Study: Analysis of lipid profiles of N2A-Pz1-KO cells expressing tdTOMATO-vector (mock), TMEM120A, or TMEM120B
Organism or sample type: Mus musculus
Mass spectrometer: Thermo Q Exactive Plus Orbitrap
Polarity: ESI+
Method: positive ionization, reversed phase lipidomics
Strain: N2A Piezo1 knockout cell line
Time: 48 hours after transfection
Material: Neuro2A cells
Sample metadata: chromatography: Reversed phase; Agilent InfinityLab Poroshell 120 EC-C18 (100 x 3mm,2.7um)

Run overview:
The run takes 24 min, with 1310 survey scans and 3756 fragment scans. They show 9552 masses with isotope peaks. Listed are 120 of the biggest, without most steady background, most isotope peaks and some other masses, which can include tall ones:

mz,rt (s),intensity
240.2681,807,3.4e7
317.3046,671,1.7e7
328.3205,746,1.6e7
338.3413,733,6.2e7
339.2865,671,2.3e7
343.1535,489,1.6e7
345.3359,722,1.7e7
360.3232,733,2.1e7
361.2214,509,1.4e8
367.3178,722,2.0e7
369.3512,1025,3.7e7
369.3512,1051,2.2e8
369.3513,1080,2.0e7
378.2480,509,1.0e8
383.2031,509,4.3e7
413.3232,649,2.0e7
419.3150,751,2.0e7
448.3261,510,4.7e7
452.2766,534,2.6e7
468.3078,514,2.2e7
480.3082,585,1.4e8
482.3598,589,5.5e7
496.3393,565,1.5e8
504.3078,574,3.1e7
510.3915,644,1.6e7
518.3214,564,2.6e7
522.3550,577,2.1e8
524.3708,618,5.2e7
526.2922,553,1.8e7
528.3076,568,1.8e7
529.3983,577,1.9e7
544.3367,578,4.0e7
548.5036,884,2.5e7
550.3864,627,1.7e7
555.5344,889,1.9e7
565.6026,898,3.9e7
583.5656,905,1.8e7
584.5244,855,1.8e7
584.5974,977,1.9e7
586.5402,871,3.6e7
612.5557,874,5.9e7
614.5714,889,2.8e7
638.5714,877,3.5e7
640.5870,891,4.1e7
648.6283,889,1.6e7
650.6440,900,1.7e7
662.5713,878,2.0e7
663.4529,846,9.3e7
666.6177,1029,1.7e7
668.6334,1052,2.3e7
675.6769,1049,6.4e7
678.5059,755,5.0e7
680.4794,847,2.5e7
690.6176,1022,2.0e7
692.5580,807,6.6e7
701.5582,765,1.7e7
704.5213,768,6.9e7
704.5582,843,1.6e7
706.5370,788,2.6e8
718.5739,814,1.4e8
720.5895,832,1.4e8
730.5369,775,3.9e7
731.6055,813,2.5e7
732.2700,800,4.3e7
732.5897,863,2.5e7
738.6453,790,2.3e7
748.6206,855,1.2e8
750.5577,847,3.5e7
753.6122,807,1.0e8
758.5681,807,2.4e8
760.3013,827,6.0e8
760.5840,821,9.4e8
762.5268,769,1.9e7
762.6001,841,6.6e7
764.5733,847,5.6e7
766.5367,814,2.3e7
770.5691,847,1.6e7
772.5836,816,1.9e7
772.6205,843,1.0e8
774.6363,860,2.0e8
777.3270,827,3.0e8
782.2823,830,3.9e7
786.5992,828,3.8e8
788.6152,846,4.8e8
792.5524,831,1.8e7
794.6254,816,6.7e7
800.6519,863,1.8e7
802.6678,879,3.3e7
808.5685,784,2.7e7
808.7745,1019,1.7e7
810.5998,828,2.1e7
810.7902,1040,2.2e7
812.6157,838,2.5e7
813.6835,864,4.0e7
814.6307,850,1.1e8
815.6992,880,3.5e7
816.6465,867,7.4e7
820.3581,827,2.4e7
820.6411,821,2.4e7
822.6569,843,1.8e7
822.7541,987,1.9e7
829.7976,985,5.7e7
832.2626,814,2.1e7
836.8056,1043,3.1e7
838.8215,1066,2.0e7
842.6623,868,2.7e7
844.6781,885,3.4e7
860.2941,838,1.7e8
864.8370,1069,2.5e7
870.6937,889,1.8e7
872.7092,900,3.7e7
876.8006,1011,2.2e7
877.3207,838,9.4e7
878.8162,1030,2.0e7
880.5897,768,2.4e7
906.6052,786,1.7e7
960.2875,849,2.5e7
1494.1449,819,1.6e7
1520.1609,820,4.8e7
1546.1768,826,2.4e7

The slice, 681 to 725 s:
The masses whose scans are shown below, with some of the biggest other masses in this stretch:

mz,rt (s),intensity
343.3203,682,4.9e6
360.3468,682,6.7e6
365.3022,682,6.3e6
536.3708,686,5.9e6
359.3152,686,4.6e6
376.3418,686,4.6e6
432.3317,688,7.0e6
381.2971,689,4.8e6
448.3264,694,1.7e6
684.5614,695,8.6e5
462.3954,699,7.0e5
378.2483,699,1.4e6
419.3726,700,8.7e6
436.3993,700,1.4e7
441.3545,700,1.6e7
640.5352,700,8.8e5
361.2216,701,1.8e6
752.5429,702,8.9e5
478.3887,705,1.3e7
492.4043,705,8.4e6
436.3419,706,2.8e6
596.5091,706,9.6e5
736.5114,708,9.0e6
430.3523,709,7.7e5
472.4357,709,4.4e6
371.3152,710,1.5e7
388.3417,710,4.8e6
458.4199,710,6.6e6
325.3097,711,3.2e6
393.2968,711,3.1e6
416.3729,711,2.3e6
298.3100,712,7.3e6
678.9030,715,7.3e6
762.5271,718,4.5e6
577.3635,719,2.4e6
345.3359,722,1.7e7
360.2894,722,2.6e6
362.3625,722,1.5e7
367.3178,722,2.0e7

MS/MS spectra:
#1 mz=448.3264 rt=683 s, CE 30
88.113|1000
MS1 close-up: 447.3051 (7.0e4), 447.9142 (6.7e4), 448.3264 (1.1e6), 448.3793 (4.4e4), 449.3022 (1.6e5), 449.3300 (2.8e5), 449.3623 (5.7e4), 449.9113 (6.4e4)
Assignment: Formula only (level 4): ion C23H46NO7+; adduct uncertain.

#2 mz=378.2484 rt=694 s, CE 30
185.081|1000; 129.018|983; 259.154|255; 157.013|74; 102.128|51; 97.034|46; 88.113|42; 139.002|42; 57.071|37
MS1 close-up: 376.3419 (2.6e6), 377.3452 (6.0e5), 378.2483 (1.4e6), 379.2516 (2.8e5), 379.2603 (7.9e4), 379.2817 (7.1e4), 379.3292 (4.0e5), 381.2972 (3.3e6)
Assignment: Composition C18H36NO7+; not identified further. Likely class: Carboxylic acids and derivatives.
Peak formulas, by exact mass: 129.018 C5H5O4+; 157.013 C6H5O5+; 185.081 C9H13O4+

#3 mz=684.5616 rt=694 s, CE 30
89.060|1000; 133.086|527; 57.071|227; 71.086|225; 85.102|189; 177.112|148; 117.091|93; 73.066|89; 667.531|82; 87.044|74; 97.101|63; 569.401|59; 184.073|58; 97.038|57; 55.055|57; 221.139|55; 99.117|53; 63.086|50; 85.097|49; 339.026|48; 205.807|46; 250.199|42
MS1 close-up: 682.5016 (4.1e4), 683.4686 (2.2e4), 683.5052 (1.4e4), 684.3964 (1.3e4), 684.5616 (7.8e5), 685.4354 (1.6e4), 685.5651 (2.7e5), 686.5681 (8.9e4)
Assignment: [M+NH4]+ of C36H74O10; a weak lead is CCCCCCCCCCCCCCCCCCOCCOCCOCCOCCOCCOCCOCCOCCOCCO or something close to it. Likely class: Organooxygen compounds.
Peak formulas, by exact mass: 55.055 C4H7+; 57.071 C4H9+; 71.086 C5H11+; 73.066 C4H9O+; 85.102 C6H13+; 87.044 C4H7O2+; 97.101 C7H13+; 99.117 C7H15+; 117.091 C6H13O2+

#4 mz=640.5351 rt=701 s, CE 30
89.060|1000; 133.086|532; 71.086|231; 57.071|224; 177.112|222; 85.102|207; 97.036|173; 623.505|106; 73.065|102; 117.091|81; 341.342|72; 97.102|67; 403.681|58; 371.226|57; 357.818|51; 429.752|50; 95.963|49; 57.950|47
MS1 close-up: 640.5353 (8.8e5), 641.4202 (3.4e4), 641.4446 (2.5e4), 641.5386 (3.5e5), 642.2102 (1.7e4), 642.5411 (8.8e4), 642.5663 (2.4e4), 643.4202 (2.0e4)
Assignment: [M+NH4]+ of C34H70O9; a weak lead is CCCCCCCCCCCCCCCCCCOCCOCCOCCOCCOCCOCCOCCOCCO or something close to it. Likely class: Organooxygen compounds.
Peak formulas, by exact mass: 57.071 C4H9+; 71.086 C5H11+; 73.065 C4H9O+; 85.102 C6H13+; 97.102 C7H13+; 117.091 C6H13O2+; 341.342 C22H45O2+

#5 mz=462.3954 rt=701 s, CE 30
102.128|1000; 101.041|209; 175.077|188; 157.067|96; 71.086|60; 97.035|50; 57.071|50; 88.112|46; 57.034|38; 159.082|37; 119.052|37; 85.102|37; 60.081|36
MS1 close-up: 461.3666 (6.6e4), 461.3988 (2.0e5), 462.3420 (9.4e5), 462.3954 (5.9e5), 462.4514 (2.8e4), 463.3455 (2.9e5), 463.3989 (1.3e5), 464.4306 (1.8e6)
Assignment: Low-mass fragments fit 102.128 C6H16N+, 71.086 C5H11+. The spectrum may be mixed.

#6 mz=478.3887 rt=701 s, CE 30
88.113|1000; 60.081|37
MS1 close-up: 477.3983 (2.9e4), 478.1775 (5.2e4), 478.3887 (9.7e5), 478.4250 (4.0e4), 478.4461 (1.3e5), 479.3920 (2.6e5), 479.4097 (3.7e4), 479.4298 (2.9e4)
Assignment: Composition C29H52NO4+; not identified further. Likely class: Steroids and steroid derivatives.
Peak formulas, by exact mass: 88.113 C5H14N+

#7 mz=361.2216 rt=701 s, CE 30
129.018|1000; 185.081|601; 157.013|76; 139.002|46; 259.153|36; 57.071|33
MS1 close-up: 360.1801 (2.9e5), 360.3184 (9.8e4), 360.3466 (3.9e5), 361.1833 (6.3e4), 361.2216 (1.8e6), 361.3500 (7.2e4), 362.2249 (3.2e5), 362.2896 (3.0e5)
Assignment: Level 2: Tributyl citrate | C18H32O7 | [M+H]+ | CCCCOC(=O)CC(O)(CC(=O)OCCCC)C(=O)OCCCC. Compound class: Organic acids and derivatives / Carboxylic acids and derivatives.
Peak formulas, by exact mass: 57.071 C4H9+ (piece *CCCC); 129.018 C5H5O4+; 157.013 C6H5O5+; 185.081 C9H13O4+ loss of C9H20O3

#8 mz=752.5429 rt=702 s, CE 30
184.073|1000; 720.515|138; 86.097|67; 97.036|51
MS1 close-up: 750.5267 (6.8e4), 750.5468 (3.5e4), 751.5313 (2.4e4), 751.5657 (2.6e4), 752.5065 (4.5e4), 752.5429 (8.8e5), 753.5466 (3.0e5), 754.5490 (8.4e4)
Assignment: Candidate ion formulas, none certain: C39H79NO10P+, score 0.78. Top candidate: [M+H]+ of C39H78NO10P. Assuming C39H79NO10P+: assigned ions: 184.073 C5H15NO4P+, 86.097 C5H12N+.

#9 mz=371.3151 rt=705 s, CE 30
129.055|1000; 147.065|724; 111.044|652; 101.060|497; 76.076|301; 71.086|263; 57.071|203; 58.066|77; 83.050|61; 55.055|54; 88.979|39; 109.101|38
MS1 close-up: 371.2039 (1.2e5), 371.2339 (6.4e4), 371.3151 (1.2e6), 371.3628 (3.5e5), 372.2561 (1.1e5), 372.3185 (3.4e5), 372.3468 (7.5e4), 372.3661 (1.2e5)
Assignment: Neutral formula C22H42O4 ([M+H]+); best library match Di(2-ethylhexyl) adipate, SMILES CCCCC(CC)COC(=O)CCCCC(=O)OCC(CC)CCCC. Class: Fatty Acyls.
Peak formulas, by exact mass: 55.055 C4H7+; 57.071 C4H9+ (piece *CCCC); 71.086 C5H11+; 83.050 C5H7O+; 101.060 C5H9O2+; 111.044 C6H7O2+; 129.055 C6H9O3+; 147.065 C6H11O4+

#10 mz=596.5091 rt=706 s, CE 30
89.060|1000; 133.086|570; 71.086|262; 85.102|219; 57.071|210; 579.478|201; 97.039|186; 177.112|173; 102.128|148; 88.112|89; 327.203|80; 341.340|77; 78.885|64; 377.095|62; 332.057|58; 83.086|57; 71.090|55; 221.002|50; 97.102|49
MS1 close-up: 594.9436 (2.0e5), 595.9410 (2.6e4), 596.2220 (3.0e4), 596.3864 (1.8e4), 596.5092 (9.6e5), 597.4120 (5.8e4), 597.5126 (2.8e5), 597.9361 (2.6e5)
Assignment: Likely formula C32H66O8 ([M+NH4]+, ion C32H70NO8+). Likely class: Organooxygen compounds.
Peak formulas, by exact mass: 57.071 C4H9+; 71.086 C5H11+; 83.086 C6H11+; 85.102 C6H13+; 97.102 C7H13+; 327.203 C14H31O8+
Chance of each structure for C32H66O8 [M+NH4]+: CCCCCCCCCCCCCCCCCCOCCOCCOCCOCCOCCOCCOCCO: 51%; not listed: 49%

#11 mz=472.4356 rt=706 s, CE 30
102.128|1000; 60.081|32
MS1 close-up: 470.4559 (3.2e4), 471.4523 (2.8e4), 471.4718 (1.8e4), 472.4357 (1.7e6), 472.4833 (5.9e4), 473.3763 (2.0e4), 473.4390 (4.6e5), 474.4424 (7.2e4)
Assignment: Tentative composition C28H58NO4+.
Peak formulas, by exact mass: 102.128 C6H16N+

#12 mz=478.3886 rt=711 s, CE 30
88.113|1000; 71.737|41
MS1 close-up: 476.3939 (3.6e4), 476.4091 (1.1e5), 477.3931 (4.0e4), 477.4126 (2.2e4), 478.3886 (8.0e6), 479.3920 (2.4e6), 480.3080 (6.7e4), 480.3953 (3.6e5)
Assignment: Composition C29H52NO4+; not identified further. Likely class: Steroids and steroid derivatives. This scan alone may not settle the call.
Peak formulas, by exact mass: 88.113 C5H14N+

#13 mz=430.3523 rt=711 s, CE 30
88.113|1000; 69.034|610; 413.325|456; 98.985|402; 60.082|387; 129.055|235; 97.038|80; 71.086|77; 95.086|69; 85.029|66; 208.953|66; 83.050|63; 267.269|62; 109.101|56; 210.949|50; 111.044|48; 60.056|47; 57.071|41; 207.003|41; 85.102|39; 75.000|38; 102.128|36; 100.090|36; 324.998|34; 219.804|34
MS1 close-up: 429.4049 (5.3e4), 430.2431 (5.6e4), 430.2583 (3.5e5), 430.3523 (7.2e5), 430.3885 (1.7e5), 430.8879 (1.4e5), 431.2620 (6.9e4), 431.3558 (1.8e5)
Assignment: Composition C24H48NO5+; not identified further.
Peak formulas, by exact mass: 57.071 C4H9+; 69.034 C4H5O+; 71.086 C5H11+; 83.050 C5H7O+; 85.029 C4H5O2+; 95.086 C7H11+; 109.101 C8H13+; 111.044 C6H7O2+; 129.055 C6H9O3+; 267.269 C18H35O+ loss of C6H13NO4

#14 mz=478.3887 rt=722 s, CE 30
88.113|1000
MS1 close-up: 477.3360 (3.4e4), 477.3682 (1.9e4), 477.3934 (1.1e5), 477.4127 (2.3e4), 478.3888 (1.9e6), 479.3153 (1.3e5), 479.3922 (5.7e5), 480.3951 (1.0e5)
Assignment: Tentative composition C29H52NO4+.
Peak formulas, by exact mass: 88.113 C5H14N+

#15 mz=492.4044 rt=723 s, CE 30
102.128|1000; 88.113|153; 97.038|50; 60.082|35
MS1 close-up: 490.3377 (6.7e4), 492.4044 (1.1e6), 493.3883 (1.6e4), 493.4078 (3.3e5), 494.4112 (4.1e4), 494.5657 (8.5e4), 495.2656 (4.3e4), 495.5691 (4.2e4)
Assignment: Tentative composition C30H54NO4+.
Peak formulas, by exact mass: 88.113 C5H14N+; 102.128 C6H16N+

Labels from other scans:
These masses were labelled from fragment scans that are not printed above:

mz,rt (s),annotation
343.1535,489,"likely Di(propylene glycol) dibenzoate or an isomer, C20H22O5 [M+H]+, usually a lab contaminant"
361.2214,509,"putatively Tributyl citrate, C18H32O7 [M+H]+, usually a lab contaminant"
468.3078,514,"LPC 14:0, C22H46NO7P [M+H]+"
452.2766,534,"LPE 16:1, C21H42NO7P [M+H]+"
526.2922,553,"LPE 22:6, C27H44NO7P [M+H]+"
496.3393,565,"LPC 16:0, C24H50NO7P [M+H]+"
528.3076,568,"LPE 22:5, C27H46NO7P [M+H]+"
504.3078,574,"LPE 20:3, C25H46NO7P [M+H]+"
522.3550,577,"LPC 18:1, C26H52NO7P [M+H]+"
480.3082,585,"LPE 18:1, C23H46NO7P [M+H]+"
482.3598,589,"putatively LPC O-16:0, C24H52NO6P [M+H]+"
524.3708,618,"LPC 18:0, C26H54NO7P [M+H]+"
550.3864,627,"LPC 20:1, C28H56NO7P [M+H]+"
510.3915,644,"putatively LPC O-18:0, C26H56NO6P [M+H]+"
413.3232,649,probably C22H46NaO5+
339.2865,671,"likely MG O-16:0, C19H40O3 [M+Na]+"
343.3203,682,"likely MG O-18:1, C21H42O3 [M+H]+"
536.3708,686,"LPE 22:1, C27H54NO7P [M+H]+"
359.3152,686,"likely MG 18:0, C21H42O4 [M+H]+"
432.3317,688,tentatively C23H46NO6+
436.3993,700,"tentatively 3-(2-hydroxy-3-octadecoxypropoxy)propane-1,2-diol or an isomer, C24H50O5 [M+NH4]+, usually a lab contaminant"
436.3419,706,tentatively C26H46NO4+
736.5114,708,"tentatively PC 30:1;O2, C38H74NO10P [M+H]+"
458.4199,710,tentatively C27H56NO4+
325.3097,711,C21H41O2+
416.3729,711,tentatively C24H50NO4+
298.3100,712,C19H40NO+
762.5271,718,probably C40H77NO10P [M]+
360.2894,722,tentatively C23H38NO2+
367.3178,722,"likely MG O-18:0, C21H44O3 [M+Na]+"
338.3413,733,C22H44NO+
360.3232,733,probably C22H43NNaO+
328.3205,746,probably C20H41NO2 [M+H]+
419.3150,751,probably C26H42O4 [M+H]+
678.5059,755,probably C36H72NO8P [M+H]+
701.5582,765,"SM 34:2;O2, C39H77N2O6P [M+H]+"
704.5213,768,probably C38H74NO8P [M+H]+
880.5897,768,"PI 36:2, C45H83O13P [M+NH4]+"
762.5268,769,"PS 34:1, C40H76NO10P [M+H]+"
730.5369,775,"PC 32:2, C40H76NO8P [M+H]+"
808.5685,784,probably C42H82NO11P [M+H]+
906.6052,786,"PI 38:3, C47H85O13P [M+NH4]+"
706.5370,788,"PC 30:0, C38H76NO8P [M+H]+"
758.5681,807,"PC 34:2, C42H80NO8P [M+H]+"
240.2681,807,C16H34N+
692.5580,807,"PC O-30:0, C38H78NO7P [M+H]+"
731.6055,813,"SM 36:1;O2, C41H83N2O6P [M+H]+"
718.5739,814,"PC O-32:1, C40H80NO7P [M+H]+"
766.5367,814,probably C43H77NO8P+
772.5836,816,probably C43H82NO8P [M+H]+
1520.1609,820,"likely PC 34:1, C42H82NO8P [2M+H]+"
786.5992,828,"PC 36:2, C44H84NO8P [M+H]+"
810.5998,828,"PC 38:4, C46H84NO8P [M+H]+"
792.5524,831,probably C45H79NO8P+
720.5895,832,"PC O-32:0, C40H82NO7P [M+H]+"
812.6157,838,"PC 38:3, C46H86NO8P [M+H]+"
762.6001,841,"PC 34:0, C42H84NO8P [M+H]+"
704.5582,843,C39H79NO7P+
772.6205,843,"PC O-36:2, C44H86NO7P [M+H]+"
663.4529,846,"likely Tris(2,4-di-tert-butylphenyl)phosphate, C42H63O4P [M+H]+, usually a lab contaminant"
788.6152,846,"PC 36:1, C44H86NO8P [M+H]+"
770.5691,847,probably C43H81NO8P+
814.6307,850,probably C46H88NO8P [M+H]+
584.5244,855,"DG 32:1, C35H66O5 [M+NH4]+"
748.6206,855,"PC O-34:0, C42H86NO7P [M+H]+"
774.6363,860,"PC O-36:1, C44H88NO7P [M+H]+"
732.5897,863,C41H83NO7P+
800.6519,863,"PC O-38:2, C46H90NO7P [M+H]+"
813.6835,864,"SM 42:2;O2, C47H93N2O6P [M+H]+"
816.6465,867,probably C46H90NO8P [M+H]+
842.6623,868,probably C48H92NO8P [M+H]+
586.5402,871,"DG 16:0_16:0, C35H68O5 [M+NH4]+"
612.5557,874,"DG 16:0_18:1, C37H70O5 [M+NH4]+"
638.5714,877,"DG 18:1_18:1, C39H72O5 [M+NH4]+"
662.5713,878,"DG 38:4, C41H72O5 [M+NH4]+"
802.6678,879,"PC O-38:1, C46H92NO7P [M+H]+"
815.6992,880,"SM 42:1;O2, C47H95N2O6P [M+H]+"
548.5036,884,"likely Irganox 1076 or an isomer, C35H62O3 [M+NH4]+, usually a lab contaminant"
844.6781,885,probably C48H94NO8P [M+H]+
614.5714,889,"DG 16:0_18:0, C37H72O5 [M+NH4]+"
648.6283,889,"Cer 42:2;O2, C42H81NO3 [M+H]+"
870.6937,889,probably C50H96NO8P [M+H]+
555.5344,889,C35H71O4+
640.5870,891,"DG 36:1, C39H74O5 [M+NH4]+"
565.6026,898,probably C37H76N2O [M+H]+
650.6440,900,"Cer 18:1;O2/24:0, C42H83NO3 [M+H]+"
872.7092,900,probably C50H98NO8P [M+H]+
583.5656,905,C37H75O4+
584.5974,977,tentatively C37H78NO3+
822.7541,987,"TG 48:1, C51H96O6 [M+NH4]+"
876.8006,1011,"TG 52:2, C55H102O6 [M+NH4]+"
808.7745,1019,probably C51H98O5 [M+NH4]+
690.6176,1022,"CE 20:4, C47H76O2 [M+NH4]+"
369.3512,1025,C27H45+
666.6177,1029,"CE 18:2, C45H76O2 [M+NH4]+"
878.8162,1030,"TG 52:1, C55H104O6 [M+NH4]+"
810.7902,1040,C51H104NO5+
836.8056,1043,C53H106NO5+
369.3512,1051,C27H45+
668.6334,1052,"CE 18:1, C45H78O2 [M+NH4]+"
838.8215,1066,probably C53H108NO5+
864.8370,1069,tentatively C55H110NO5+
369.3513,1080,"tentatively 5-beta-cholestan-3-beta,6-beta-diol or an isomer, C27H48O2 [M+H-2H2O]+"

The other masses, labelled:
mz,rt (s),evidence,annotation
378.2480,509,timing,"probably [M+NH4]+ of the molecule that gives 361.2214 (putatively Tributyl citrate), usually a lab contaminant"
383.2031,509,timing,"probably [M+Na]+ of the molecule that gives 361.2214 (putatively Tributyl citrate), usually a lab contaminant"
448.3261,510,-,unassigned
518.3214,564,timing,probably [M+Na]+ of the molecule that gives 496.3393 (LPC 16:0)
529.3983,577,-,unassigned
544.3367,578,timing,probably [M+Na]+ of the molecule that gives 522.3550 (LPC 18:1)
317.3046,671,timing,probably [M+H]+ of the molecule that gives 339.2865 (likely MG O-16:0)
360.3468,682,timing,probably [M+NH4]+ of the molecule that gives 343.3203 (likely MG O-18:1)
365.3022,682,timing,probably [M+Na]+ of the molecule that gives 343.3203 (likely MG O-18:1)
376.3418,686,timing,probably [M+NH4]+ of the molecule that gives 359.3152 (likely MG 18:0)
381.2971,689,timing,probably [M+Na]+ of the molecule that gives 359.3152 (likely MG 18:0)
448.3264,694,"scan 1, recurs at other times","C23H46NO7+ (perhaps background, or a peak's tail)"
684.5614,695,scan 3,"tentatively CCCCCCCCCCCCCCCCCCOCCOCCOCCOCCOCCOCCOCCOCCOCCO or an isomer, C36H74O10 [M+NH4]+, usually a lab contaminant"
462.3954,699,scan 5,unassigned
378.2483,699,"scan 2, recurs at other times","C18H36NO7+ (perhaps background, or a peak's tail)"
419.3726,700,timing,"probably [M+H]+ of the molecule that gives 436.3993 (C24H50O5), usually a lab contaminant"
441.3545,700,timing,"probably [M+Na]+ of the molecule that gives 436.3993 (C24H50O5), usually a lab contaminant"
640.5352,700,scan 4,"tentatively CCCCCCCCCCCCCCCCCCOCCOCCOCCOCCOCCOCCOCCOCCO or an isomer, C34H70O9 [M+NH4]+, usually a lab contaminant"
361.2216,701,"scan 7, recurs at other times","putatively Tributyl citrate, C18H32O7 [M+H]+, usually a lab contaminant (perhaps background, or a peak's tail)"
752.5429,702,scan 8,unassigned
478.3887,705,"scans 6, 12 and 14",C29H52NO4+
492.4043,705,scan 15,tentatively C30H54NO4+
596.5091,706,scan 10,"probably C32H66O8 [M+NH4]+, in a PEG-type series, so probably a contaminant"
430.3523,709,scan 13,C24H48NO5+
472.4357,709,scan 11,tentatively C28H58NO4+
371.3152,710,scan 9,"putatively Di(2-ethylhexyl) adipate, C22H42O4 [M+H]+, usually a lab contaminant"
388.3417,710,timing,"probably [M+NH4]+ of the molecule that gives 371.3152 (putatively Di(2-ethylhexyl) adipate), usually a lab contaminant"
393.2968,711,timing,"probably [M+Na]+ of the molecule that gives 371.3152 (putatively Di(2-ethylhexyl) adipate), usually a lab contaminant"
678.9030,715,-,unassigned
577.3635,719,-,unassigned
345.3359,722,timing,probably [M+H]+ of the molecule that gives 367.3178 (likely MG O-18:0)
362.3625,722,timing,probably [M+NH4]+ of the molecule that gives 367.3178 (likely MG O-18:0)
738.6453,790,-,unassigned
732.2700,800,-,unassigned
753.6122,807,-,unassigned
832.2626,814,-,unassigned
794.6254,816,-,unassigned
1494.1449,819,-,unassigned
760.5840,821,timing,probably [M+H]+ of the molecule that gives 1520.1609 (likely PC 34:1)
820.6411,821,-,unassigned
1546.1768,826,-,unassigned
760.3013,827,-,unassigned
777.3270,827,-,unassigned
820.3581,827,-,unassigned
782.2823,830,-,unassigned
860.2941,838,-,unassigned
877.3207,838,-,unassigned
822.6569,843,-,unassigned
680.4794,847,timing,"probably [M+NH4]+ of the molecule that gives 663.4529 (likely Tris(2,4-di-tert-butylphenyl)phosphate), usually a lab contaminant"
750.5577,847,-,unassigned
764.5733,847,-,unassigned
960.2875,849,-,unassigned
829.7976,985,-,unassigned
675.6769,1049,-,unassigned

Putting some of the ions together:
- At 509 s, 3 masses probably come from one molecule, putatively Tributyl citrate (C18H32O7), usually a lab contaminant: 361.2214 [M+H]+, 383.2031 [M+Na]+ and 378.2480 [M+NH4]+.
- At 565 s, 2 masses probably come from one molecule, LPC 16:0 (C24H50NO7P): 496.3393 [M+H]+ and 518.3214 [M+Na]+.
- At 577 s, 2 masses probably come from one molecule, LPC 18:1 (C26H52NO7P): 522.3550 [M+H]+ and 544.3367 [M+Na]+.
- At 671 s, 2 masses probably come from one molecule, likely MG O-16:0 (C19H40O3): 339.2865 [M+Na]+ and 317.3046 [M+H]+.
- At 682 s, 3 masses probably come from one molecule, likely MG O-18:1 (C21H42O3): 343.3203 [M+H]+, 365.3022 [M+Na]+ and 360.3468 [M+NH4]+.
- At 686 s, 3 masses probably come from one molecule, likely MG 18:0 (C21H42O4): 359.3152 [M+H]+, 381.2971 [M+Na]+ and 376.3418 [M+NH4]+.
- At 700 s, 3 masses probably come from one molecule, tentatively 3-(2-hydroxy-3-octadecoxypropoxy)propane-1,2-diol or an isomer (C24H50O5), usually a lab contaminant: 436.3993 [M+NH4]+, 419.3726 [M+H]+ and 441.3545 [M+Na]+.
- At 710 s, 3 masses probably come from one molecule, putatively Di(2-ethylhexyl) adipate (C22H42O4), usually a lab contaminant: 371.3152 [M+H]+, 393.2968 [M+Na]+ and 388.3417 [M+NH4]+.
- At 722 s, 3 masses probably come from one molecule, likely MG O-18:0 (C21H44O3): 367.3178 [M+Na]+, 345.3359 [M+H]+ and 362.3625 [M+NH4]+.
- At 820 s, 2 masses probably come from one molecule, likely PC 34:1 (C42H82NO8P): 1520.1609 [2M+H]+ and 760.5840 [M+H]+.
- At 846 s, 2 masses probably come from one molecule, likely Tris(2,4-di-tert-butylphenyl)phosphate (C42H63O4P), usually a lab contaminant: 663.4529 [M+H]+ and 680.4794 [M+NH4]+.